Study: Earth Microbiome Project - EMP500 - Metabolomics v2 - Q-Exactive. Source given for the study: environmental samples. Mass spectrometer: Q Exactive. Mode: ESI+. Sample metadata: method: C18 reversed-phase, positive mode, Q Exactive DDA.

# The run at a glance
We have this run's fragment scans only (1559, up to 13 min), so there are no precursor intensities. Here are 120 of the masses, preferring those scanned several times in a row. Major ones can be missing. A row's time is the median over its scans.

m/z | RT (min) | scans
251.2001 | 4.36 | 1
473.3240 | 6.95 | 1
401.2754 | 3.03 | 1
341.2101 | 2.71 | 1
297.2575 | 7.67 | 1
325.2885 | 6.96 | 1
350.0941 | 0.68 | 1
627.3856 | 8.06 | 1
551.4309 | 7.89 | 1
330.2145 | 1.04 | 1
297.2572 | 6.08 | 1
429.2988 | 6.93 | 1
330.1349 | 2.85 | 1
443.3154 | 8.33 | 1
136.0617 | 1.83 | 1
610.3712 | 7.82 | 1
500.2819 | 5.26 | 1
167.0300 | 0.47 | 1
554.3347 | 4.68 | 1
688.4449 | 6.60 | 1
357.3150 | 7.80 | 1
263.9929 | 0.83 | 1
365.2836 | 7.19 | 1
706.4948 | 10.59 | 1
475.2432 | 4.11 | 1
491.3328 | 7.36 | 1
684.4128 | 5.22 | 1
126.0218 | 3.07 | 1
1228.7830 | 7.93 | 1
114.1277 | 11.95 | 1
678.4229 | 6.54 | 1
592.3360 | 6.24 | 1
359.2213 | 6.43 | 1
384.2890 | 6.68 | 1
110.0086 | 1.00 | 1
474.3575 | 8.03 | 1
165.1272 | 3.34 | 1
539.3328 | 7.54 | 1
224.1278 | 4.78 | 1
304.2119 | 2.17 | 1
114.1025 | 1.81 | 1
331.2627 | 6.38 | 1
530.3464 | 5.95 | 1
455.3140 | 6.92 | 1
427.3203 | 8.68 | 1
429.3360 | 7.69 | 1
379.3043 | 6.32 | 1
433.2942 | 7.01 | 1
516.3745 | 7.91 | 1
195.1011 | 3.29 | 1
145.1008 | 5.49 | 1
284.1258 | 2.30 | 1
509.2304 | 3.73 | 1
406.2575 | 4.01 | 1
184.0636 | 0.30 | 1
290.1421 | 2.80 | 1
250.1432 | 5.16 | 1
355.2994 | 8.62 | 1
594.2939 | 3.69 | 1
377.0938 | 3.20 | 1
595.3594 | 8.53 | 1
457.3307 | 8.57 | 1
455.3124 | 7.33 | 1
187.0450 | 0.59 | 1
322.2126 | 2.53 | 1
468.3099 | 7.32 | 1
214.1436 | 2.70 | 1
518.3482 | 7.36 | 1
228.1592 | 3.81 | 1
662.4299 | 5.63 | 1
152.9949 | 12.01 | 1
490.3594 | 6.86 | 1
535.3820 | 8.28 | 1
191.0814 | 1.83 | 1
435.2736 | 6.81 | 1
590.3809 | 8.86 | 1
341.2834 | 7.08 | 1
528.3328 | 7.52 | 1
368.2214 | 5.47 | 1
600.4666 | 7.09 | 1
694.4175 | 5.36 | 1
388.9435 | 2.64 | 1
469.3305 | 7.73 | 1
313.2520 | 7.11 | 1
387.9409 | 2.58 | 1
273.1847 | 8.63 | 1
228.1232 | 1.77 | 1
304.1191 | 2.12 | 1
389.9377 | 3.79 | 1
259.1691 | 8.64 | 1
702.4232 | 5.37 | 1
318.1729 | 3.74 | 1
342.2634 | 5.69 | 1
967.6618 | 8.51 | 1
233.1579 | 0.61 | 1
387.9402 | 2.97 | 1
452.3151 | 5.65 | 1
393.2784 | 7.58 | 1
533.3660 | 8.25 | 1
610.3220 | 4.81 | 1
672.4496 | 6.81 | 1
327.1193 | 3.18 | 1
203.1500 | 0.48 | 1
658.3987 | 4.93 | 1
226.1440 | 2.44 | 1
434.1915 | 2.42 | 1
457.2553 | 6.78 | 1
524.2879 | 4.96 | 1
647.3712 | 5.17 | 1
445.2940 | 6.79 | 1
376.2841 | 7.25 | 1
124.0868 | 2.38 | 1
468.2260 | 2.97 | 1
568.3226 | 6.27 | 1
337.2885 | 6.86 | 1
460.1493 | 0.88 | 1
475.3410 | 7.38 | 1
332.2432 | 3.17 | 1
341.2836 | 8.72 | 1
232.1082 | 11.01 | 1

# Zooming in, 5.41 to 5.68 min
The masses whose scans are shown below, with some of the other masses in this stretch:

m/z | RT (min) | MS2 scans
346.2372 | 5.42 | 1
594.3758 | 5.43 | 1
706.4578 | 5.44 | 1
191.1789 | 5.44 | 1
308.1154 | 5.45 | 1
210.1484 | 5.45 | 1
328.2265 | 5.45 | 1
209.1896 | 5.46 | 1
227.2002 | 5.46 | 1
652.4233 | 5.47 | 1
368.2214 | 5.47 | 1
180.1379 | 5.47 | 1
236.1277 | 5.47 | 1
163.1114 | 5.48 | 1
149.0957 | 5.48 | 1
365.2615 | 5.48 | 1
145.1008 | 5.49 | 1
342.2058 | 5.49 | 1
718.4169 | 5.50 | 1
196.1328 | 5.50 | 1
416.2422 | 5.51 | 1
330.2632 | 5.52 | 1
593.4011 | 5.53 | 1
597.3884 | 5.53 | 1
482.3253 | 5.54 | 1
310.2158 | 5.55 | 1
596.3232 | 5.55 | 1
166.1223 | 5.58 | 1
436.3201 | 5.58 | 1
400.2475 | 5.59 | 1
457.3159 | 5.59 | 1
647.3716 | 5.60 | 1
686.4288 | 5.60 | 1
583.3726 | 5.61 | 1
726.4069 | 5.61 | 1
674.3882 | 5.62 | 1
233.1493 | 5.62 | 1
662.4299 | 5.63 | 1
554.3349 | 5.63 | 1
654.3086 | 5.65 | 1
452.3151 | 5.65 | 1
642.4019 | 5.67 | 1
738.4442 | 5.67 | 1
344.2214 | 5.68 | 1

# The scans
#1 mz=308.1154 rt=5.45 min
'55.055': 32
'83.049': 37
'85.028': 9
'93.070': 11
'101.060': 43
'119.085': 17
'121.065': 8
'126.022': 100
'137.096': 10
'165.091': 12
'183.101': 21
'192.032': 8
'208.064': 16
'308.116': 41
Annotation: Ion formula probably C12H22NO6S+.
Peak assignments:
308.116 precursor
208.064 C7H14NO4S+
192.032 C6H10NO4S+
183.101 C10H15O3+
165.091 C10H13O2+
137.096 C9H13O+
126.022 C2H8NO3S+
121.065 C8H9O+
119.085 C9H11+
101.060 C5H9O2+
93.070 C7H9+
85.028 C4H5O2+
83.049 C5H7O+
55.055 C4H7+

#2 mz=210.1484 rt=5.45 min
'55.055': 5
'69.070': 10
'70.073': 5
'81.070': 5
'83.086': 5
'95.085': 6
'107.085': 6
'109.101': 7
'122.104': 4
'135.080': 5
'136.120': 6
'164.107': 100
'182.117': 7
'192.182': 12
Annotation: The ion is C12H20NO2+.
Peak assignments:
182.117 C10H16NO2+ (loss of C2H4)
164.107 C10H14NO+ (loss of C2H6O)
135.080 C9H11O+ (loss of C3H9NO)
109.101 C8H13+
107.085 C8H11+
95.085 C7H11+
83.086 C6H11+
81.070 C6H9+
69.070 C5H9+
55.055 C4H7+

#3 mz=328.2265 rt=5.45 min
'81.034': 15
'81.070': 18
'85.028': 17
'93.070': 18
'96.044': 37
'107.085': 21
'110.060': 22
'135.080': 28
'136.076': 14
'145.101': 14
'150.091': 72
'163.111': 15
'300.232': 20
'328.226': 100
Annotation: The ion is C21H30NO2+.
Peak assignments:
328.226 precursor
300.232 C20H30NO+ (loss of CO)
163.111 C11H15O+
150.091 C9H12NO+
145.101 C11H13+
136.076 C8H10NO+
135.080 C9H11O+
110.060 C6H8NO+
107.085 C8H11+
96.044 C5H6NO+
93.070 C7H9+
85.028 C4H5O2+
81.070 C6H9+
81.034 C5H5O+

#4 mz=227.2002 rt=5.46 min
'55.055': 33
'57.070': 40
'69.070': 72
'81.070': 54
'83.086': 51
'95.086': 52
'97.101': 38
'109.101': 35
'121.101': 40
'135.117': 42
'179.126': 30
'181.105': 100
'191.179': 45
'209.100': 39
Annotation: The ion is C14H27O2+.
Peak assignments:
191.179 C14H23+ (loss of 2 H2O)
109.101 C8H13+
97.101 C7H13+
95.086 C7H11+
83.086 C6H11+
81.070 C6H9+
69.070 C5H9+
57.070 C4H9+
55.055 C4H7+

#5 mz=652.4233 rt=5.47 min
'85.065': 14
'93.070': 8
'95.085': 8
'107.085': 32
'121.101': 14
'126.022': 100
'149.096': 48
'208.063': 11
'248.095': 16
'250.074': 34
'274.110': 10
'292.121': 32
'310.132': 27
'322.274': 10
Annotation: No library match. Ranked ion formulas (unconfirmed): C36H62NO7S+, score 0.12. Small ions: 149.096 C10H13O+, 107.085 C8H11+, 95.085 C7H11+, 93.070 C7H9+, 85.065 C5H9O+.

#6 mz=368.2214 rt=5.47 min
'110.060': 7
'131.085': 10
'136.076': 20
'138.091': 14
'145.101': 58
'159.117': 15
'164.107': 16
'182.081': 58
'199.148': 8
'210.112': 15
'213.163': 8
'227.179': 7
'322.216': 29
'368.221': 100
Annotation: The ion is C23H30NO3+.
Peak assignments:
368.221 precursor
322.216 C22H28NO+ (loss of CH2O2)
227.179 C17H23+
213.163 C16H21+
210.112 C11H16NO3+
199.148 C15H19+
182.081 C9H12NO3+
164.107 C10H14NO+
159.117 C12H15+
145.101 C11H13+
138.091 C8H12NO+
136.076 C8H10NO+
131.085 C10H11+
110.060 C6H8NO+

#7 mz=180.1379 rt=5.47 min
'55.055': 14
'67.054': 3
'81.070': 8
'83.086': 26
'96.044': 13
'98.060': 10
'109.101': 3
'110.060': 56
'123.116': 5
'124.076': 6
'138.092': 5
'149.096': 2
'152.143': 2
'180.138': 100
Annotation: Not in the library, but it fragments like *NCCCCC with * = one 10:3 acyl chain offset by -56.0626 = -C4H8. Likely C11H17NO, observed as [M+H]+. Most simply C4H8 fewer (shorter chain), position undetermined.
Peak assignments:
180.138 precursor
152.143 C10H18N+ (loss of CO)
149.096 C10H13O+ (loss of CH5N)
138.092 C8H12NO+ (loss of C3H6)
124.076 C7H10NO+ (loss of C4H8)
110.060 C6H8NO+ (loss of C5H10)
109.101 C8H13+ (loss of C3H5NO)
98.060 C5H8NO+ (loss of C6H10)
96.044 C5H6NO+ (loss of C6H12)
83.086 C6H11+ (loss of C5H7NO)
81.070 C6H9+ (loss of C5H9NO)
67.054 C5H7+
55.055 C4H7+

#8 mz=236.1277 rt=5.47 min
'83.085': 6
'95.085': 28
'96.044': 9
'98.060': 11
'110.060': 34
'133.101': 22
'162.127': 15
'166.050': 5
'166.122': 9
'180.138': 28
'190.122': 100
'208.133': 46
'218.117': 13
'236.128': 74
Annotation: The ion is C13H18NO3+.
Peak assignments:
236.128 precursor
218.117 C13H16NO2+ (loss of H2O)
208.133 C12H18NO2+ (loss of CO)
190.122 C12H16NO+ (loss of CH2O2)
180.138 C11H18NO+ (loss of C2O2)
166.122 C10H16NO+ (loss of C3H2O2)
166.050 C8H8NO3+ (loss of C5H10)
162.127 C11H16N+ (loss of C2H2O3)
110.060 C6H8NO+
98.060 C5H8NO+
96.044 C5H6NO+
95.085 C7H11+
83.085 C6H11+

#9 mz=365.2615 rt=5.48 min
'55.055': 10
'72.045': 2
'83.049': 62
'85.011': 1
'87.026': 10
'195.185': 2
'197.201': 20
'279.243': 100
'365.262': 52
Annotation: Ion C21H37N2OS+; neutral C21H36N2OS, RDBE 5; structure open.
Peak assignments:
365.262 precursor
279.243 C17H31N2O+ (loss of C4H6S)
197.201 C12H25N2+
87.026 C4H7S+
83.049 C5H7O+
55.055 C4H7+

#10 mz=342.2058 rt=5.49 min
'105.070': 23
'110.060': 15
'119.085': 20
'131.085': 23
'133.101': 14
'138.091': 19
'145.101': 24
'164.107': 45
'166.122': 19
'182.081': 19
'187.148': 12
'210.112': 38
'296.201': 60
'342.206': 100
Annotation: The ion is C21H28NO3+.
Peak assignments:
342.206 precursor
296.201 C20H26NO+ (loss of CH2O2)
210.112 C11H16NO3+
187.148 C14H19+
182.081 C9H12NO3+
166.122 C10H16NO+
164.107 C10H14NO+
145.101 C11H13+
138.091 C8H12NO+
131.085 C10H11+
119.085 C9H11+
110.060 C6H8NO+
105.070 C8H9+

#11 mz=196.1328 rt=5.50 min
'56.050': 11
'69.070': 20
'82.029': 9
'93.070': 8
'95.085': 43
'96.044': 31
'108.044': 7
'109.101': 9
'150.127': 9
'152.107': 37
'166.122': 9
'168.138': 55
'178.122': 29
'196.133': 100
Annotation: The ion is C11H18NO2+.
Peak assignments:
196.133 precursor
178.122 C11H16NO+ (loss of H2O)
168.138 C10H18NO+ (loss of CO)
166.122 C10H16NO+ (loss of CH2O)
152.107 C9H14NO+ (loss of C2H4O)
150.127 C10H16N+ (loss of CH2O2)
109.101 C8H13+ (loss of C3H5NO2)
108.044 C6H6NO+ (loss of C5H12O)
96.044 C5H6NO+
95.085 C7H11+
93.070 C7H9+
82.029 C4H4NO+
69.070 C5H9+
56.050 C3H6N+

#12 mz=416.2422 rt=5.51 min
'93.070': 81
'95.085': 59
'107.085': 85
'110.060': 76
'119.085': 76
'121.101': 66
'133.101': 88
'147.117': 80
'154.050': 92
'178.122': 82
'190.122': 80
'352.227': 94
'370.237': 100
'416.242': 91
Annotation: C24H34NO5+; most likely C24H33NO5 as [M+H]+. No structure assigned.
Peak assignments:
416.242 precursor
370.237 C23H32NO3+ (loss of CH2O2)
352.227 C23H30NO2+ (loss of CH2O2 + H2O)
190.122 C12H16NO+
178.122 C11H16NO+
154.050 C7H8NO3+
147.117 C11H15+
119.085 C9H11+
110.060 C6H8NO+
107.085 C8H11+
95.085 C7H11+
93.070 C7H9+
Chance of each structure for C24H33NO5 [M+H]+:
CC(=CCCC1=CCN(CC(=O)O)C1=O)CCC=C(C)CCCC1=CCC(=O)OC1 (in silico) 9%
CC(C=CC(=O)O)=CCCC(C)C=CC=C(C)CCCC1=CC(=O)N(CC(=O)O)C1 (in silico) 3%
other 88%

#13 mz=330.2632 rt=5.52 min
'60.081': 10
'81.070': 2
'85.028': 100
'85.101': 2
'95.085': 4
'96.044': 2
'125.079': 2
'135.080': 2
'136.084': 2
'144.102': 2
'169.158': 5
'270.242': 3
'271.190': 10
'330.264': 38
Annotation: Level 3: CAR 11:0 | C18H35NO4 | [M+H]+.
Peak assignments:
330.264 precursor
271.190 C15H27O4+ (loss of C3H9N)
169.158 C11H21O+
85.028 C4H5O2+
60.081 C3H10N+

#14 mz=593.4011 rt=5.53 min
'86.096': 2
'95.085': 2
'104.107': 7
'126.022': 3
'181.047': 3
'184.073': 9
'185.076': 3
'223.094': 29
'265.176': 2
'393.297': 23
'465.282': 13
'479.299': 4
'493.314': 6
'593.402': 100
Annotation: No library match. No formula scored well. Small ions: 104.107 C5H14NO+, 95.085 C7H11+, 86.096 C5H12N+. Commonly read as 104.107 (choline), though other structures fit.

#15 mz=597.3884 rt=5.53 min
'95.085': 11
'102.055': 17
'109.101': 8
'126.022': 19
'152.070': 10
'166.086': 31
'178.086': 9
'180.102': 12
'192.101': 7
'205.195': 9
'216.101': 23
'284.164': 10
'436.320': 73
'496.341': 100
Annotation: C35H53N2O6+; most likely C35H52N2O6 as [M+H]+. No structure assigned.
Peak assignments:
496.341 C31H46NO4+
436.320 C29H42NO2+
284.164 C18H22NO2+
216.101 C13H14NO2+
205.195 C15H25+
192.101 C11H14NO2+
180.102 C10H14NO2+
178.086 C10H12NO2+
166.086 C9H12NO2+
152.070 C8H10NO2+
109.101 C8H13+
102.055 C4H8NO2+
95.085 C7H11+

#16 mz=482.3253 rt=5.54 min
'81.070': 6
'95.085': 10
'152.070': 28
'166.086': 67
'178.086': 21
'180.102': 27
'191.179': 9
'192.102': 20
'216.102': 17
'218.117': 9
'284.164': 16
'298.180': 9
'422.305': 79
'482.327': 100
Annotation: The ion is C30H44NO4+.
Peak assignments:
482.327 precursor
422.305 C28H40NO2+ (loss of C2H4O2)
298.180 C19H24NO2+
284.164 C18H22NO2+
218.117 C13H16NO2+
216.102 C13H14NO2+
192.102 C11H14NO2+
191.179 C14H23+
180.102 C10H14NO2+
178.086 C10H12NO2+
166.086 C9H12NO2+
152.070 C8H10NO2+
95.085 C7H11+
81.070 C6H9+

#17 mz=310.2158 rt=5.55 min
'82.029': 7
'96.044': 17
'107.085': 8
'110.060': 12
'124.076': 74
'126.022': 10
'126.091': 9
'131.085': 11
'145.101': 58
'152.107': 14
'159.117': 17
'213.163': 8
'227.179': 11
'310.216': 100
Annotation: The ion is C21H28NO+.
Peak assignments:
310.216 precursor
227.179 C17H23+ (loss of C4H5NO)
213.163 C16H21+ (loss of C5H7NO)
159.117 C12H15+
152.107 C9H14NO+
145.101 C11H13+
131.085 C10H11+
126.091 C7H12NO+
124.076 C7H10NO+
110.060 C6H8NO+
107.085 C8H11+
96.044 C5H6NO+
82.029 C4H4NO+

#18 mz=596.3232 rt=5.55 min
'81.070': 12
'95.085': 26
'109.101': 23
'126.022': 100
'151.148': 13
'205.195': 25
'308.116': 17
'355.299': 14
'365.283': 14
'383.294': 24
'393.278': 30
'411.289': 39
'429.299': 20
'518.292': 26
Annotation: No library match. No formula scored well. Small ions: 151.148 C11H19+, 109.101 C8H13+, 95.085 C7H11+, 81.070 C6H9+.

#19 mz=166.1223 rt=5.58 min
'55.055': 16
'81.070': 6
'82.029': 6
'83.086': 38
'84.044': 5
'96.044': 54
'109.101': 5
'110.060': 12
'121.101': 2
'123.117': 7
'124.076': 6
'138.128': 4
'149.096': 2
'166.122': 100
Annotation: The ion is C10H16NO+.
Peak assignments:
166.122 precursor
138.128 C9H16N+ (loss of CO)
124.076 C7H10NO+ (loss of C3H6)
110.060 C6H8NO+ (loss of C4H8)
109.101 C8H13+ (loss of C2H3NO)
96.044 C5H6NO+ (loss of C5H10)
84.044 C4H6NO+ (loss of C6H10)
83.086 C6H11+ (loss of C4H5NO)
82.029 C4H4NO+ (loss of C6H12)
81.070 C6H9+ (loss of C4H7NO)
55.055 C4H7+

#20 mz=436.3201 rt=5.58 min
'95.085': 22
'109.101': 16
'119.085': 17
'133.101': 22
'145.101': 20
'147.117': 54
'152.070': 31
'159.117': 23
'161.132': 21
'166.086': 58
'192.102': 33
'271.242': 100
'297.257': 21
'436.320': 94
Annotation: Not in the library, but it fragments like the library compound (CC(C=CC1=C(C)CCCC1(C)C)=CC=CC(C)=CCNC(Cc1ccccc1)C(=O)O) offset by +2.0157 = +H2. Formula C29H41NO2, [M+H]+. The link is tentative.
Peak assignments:
436.320 precursor
271.242 C20H31+
166.086 C9H12NO2+
161.132 C12H17+
159.117 C12H15+
147.117 C11H15+
145.101 C11H13+
119.085 C9H11+
109.101 C8H13+
95.085 C7H11+

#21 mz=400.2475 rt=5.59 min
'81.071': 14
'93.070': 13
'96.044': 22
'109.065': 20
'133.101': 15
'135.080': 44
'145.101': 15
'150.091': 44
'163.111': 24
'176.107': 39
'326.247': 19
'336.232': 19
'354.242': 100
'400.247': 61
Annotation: The ion is C24H34NO4+. Class: Prenol lipids.
Peak assignments:
400.247 precursor
354.242 C23H32NO2+ (loss of CH2O2)
336.232 C23H30NO+ (loss of CH2O2 + H2O)
326.247 C22H32NO+ (loss of C2H2O3)
176.107 C11H14NO+
163.111 C11H15O+
150.091 C9H12NO+
145.101 C11H13+
135.080 C9H11O+
109.065 C7H9O+
96.044 C5H6NO+
93.070 C7H9+

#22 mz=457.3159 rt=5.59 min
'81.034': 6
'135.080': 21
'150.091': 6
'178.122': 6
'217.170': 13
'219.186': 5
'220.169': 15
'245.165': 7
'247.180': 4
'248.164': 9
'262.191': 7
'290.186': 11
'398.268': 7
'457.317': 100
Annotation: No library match. Ranked ion formulas (unconfirmed): C26H41N4O3+, score 0.62. Top candidate: [M+H]+ of C26H40N4O3. Under C26H41N4O3+: peaks explained: 398.268 C25H36NO3+, 290.186 C16H24N3O2+, 262.191 C15H24N3O+, 248.164 C15H22NO2+, 247.180 C15H23N2O+, 245.165 C15H21N2O+, 220.169 C14H22NO+, 219.186 C14H23N2+, 217.170 C14H21N2+, 178.122 C11H16NO+, 150.091 C9H12NO+, 135.080 C9H11O+, 81.034 C5H5O+.

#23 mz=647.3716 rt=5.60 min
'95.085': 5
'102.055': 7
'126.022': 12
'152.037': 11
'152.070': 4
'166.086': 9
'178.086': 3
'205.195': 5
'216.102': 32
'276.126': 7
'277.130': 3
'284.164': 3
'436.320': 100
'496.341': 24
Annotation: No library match. Ranked ion formulas (unconfirmed): C35H55N2O7S+, score 0.29. Small ions: 102.055 C4H8NO2+.

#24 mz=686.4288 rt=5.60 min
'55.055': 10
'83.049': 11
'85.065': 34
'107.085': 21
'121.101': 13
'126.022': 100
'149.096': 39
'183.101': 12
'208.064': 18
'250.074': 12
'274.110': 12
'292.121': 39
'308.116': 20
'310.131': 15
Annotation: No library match. No formula scored well. Small ions: 149.096 C10H13O+, 107.085 C8H11+, 85.065 C5H9O+, 83.049 C5H7O+, 55.055 C4H7+.

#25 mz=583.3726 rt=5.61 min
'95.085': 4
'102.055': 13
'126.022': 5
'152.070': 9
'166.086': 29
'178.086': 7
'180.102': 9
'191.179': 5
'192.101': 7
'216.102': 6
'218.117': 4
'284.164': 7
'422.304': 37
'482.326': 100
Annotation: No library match. Ranked ion formulas (unconfirmed): C34H51N2O6+, score 0.16. Small ions: 152.070 C8H10NO2+, 102.055 C4H8NO2+.

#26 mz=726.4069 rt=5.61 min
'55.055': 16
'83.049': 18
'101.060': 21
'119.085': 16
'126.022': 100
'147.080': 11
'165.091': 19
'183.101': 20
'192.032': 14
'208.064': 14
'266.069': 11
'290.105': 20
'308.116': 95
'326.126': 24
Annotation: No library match. Ranked ion formulas (unconfirmed): C34H64NO13S+, score 0.12. Small ions: 119.085 C9H11+, 101.060 C5H9O2+, 83.049 C5H7O+, 55.055 C4H7+.

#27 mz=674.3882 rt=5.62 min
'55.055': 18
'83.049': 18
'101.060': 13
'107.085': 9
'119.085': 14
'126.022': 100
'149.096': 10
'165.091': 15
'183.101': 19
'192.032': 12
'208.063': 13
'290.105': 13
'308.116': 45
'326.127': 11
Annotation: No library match. No formula scored well. Small ions: 149.096 C10H13O+, 119.085 C9H11+, 107.085 C8H11+, 101.060 C5H9O2+, 83.049 C5H7O+, 55.055 C4H7+.

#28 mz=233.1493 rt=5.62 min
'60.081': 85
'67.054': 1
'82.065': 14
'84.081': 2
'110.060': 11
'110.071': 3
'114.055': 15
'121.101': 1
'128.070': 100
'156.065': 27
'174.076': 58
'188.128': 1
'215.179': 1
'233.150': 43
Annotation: The ion is C10H21N2O4+.
Peak assignments:
233.150 precursor
174.076 C7H12NO4+ (loss of C3H9N)
156.065 C7H10NO3+
128.070 C6H10NO2+
114.055 C5H8NO2+
110.060 C6H8NO+
82.065 C5H8N+
60.081 C3H10N+

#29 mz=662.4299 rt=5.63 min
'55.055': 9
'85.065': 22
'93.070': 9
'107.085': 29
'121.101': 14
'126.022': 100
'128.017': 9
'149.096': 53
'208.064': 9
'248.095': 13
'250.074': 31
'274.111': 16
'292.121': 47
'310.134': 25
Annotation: Ion formula probably C34H64NO9S+.
Peak assignments:
292.121 C12H22NO5S+
274.111 C12H20NO4S+
250.074 C9H16NO5S+
248.095 C10H18NO4S+
208.064 C7H14NO4S+
149.096 C10H13O+
126.022 C2H8NO3S+
107.085 C8H11+
93.070 C7H9+
85.065 C5H9O+
55.055 C4H7+

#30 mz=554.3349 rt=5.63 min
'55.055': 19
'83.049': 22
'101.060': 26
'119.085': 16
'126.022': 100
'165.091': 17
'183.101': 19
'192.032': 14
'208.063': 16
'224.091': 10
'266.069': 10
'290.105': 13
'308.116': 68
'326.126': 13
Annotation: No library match. Ranked ion formulas (unconfirmed): C26H52NO9S+, score 0.21. Small ions: 119.085 C9H11+, 101.060 C5H9O2+, 83.049 C5H7O+, 55.055 C4H7+.

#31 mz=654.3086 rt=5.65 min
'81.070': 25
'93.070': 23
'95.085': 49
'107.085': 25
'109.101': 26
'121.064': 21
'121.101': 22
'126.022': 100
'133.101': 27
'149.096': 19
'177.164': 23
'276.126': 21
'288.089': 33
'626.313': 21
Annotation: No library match. No formula scored well. Mass differences fit CO to 626.313. Small ions: 149.096 C10H13O+, 109.101 C8H13+, 107.085 C8H11+, 95.085 C7H11+, 93.070 C7H9+, 81.070 C6H9+.

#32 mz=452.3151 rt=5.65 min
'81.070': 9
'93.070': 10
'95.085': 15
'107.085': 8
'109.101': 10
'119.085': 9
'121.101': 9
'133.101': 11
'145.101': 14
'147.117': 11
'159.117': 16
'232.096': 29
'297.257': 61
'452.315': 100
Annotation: The ion is C29H42NO3+.
Peak assignments:
452.315 precursor
297.257 C22H33+
232.096 C13H14NO3+
159.117 C12H15+
147.117 C11H15+
145.101 C11H13+
119.085 C9H11+
109.101 C8H13+
107.085 C8H11+
95.085 C7H11+
93.070 C7H9+
81.070 C6H9+

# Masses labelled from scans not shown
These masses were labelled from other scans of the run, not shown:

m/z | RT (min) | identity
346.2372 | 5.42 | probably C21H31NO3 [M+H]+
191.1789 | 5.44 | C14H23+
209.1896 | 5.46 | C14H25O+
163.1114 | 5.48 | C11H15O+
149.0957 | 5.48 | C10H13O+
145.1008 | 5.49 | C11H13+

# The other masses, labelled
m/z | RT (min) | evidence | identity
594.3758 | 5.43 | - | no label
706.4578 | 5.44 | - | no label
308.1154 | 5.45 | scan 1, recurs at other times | tentatively C12H22NO6S+ (perhaps background, or a peak's tail)
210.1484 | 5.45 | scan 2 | C12H20NO2+
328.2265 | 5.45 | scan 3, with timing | probably [M+H-H2O]+ of the molecule that gives 346.2372 (C21H31NO3)
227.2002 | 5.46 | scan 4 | C14H27O2+
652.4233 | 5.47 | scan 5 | no label
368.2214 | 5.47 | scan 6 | C23H30NO3+
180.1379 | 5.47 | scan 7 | probably C11H17NO [M+H]+
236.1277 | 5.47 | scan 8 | C13H18NO3+
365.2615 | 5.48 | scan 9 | C21H37N2OS+
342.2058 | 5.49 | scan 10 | C21H28NO3+
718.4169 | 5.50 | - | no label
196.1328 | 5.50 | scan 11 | C11H18NO2+
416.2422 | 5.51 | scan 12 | probably C24H33NO5 [M+H]+
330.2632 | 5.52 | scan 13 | CAR 11:0, C18H35NO4 [M+H]+
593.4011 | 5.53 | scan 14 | no label
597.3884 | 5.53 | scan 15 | probably C35H52N2O6 [M+H]+
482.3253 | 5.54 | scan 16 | C30H44NO4+
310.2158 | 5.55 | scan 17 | C21H28NO+
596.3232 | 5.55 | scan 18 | no label
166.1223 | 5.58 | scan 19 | C10H16NO+
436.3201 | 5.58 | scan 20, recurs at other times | probably C29H41NO2 [M+H]+ (perhaps background, or a peak's tail)
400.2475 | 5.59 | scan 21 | C24H34NO4+
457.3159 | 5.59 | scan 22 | no label
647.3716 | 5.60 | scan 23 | no label
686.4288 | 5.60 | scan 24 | no label
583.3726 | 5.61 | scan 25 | no label
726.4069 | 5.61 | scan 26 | no label
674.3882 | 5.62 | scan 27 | no label
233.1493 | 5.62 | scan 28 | C10H21N2O4+
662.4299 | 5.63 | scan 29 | tentatively C34H64NO9S+
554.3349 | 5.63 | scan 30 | no label
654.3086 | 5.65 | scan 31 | no label
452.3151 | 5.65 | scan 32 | C29H42NO3+
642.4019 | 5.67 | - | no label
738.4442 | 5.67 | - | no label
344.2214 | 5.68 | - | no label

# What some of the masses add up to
- At 5.42 min, 2 masses probably come from one molecule, C21H31NO3: 346.2372 [M+H]+ and 328.2265 [M+H-H2O]+.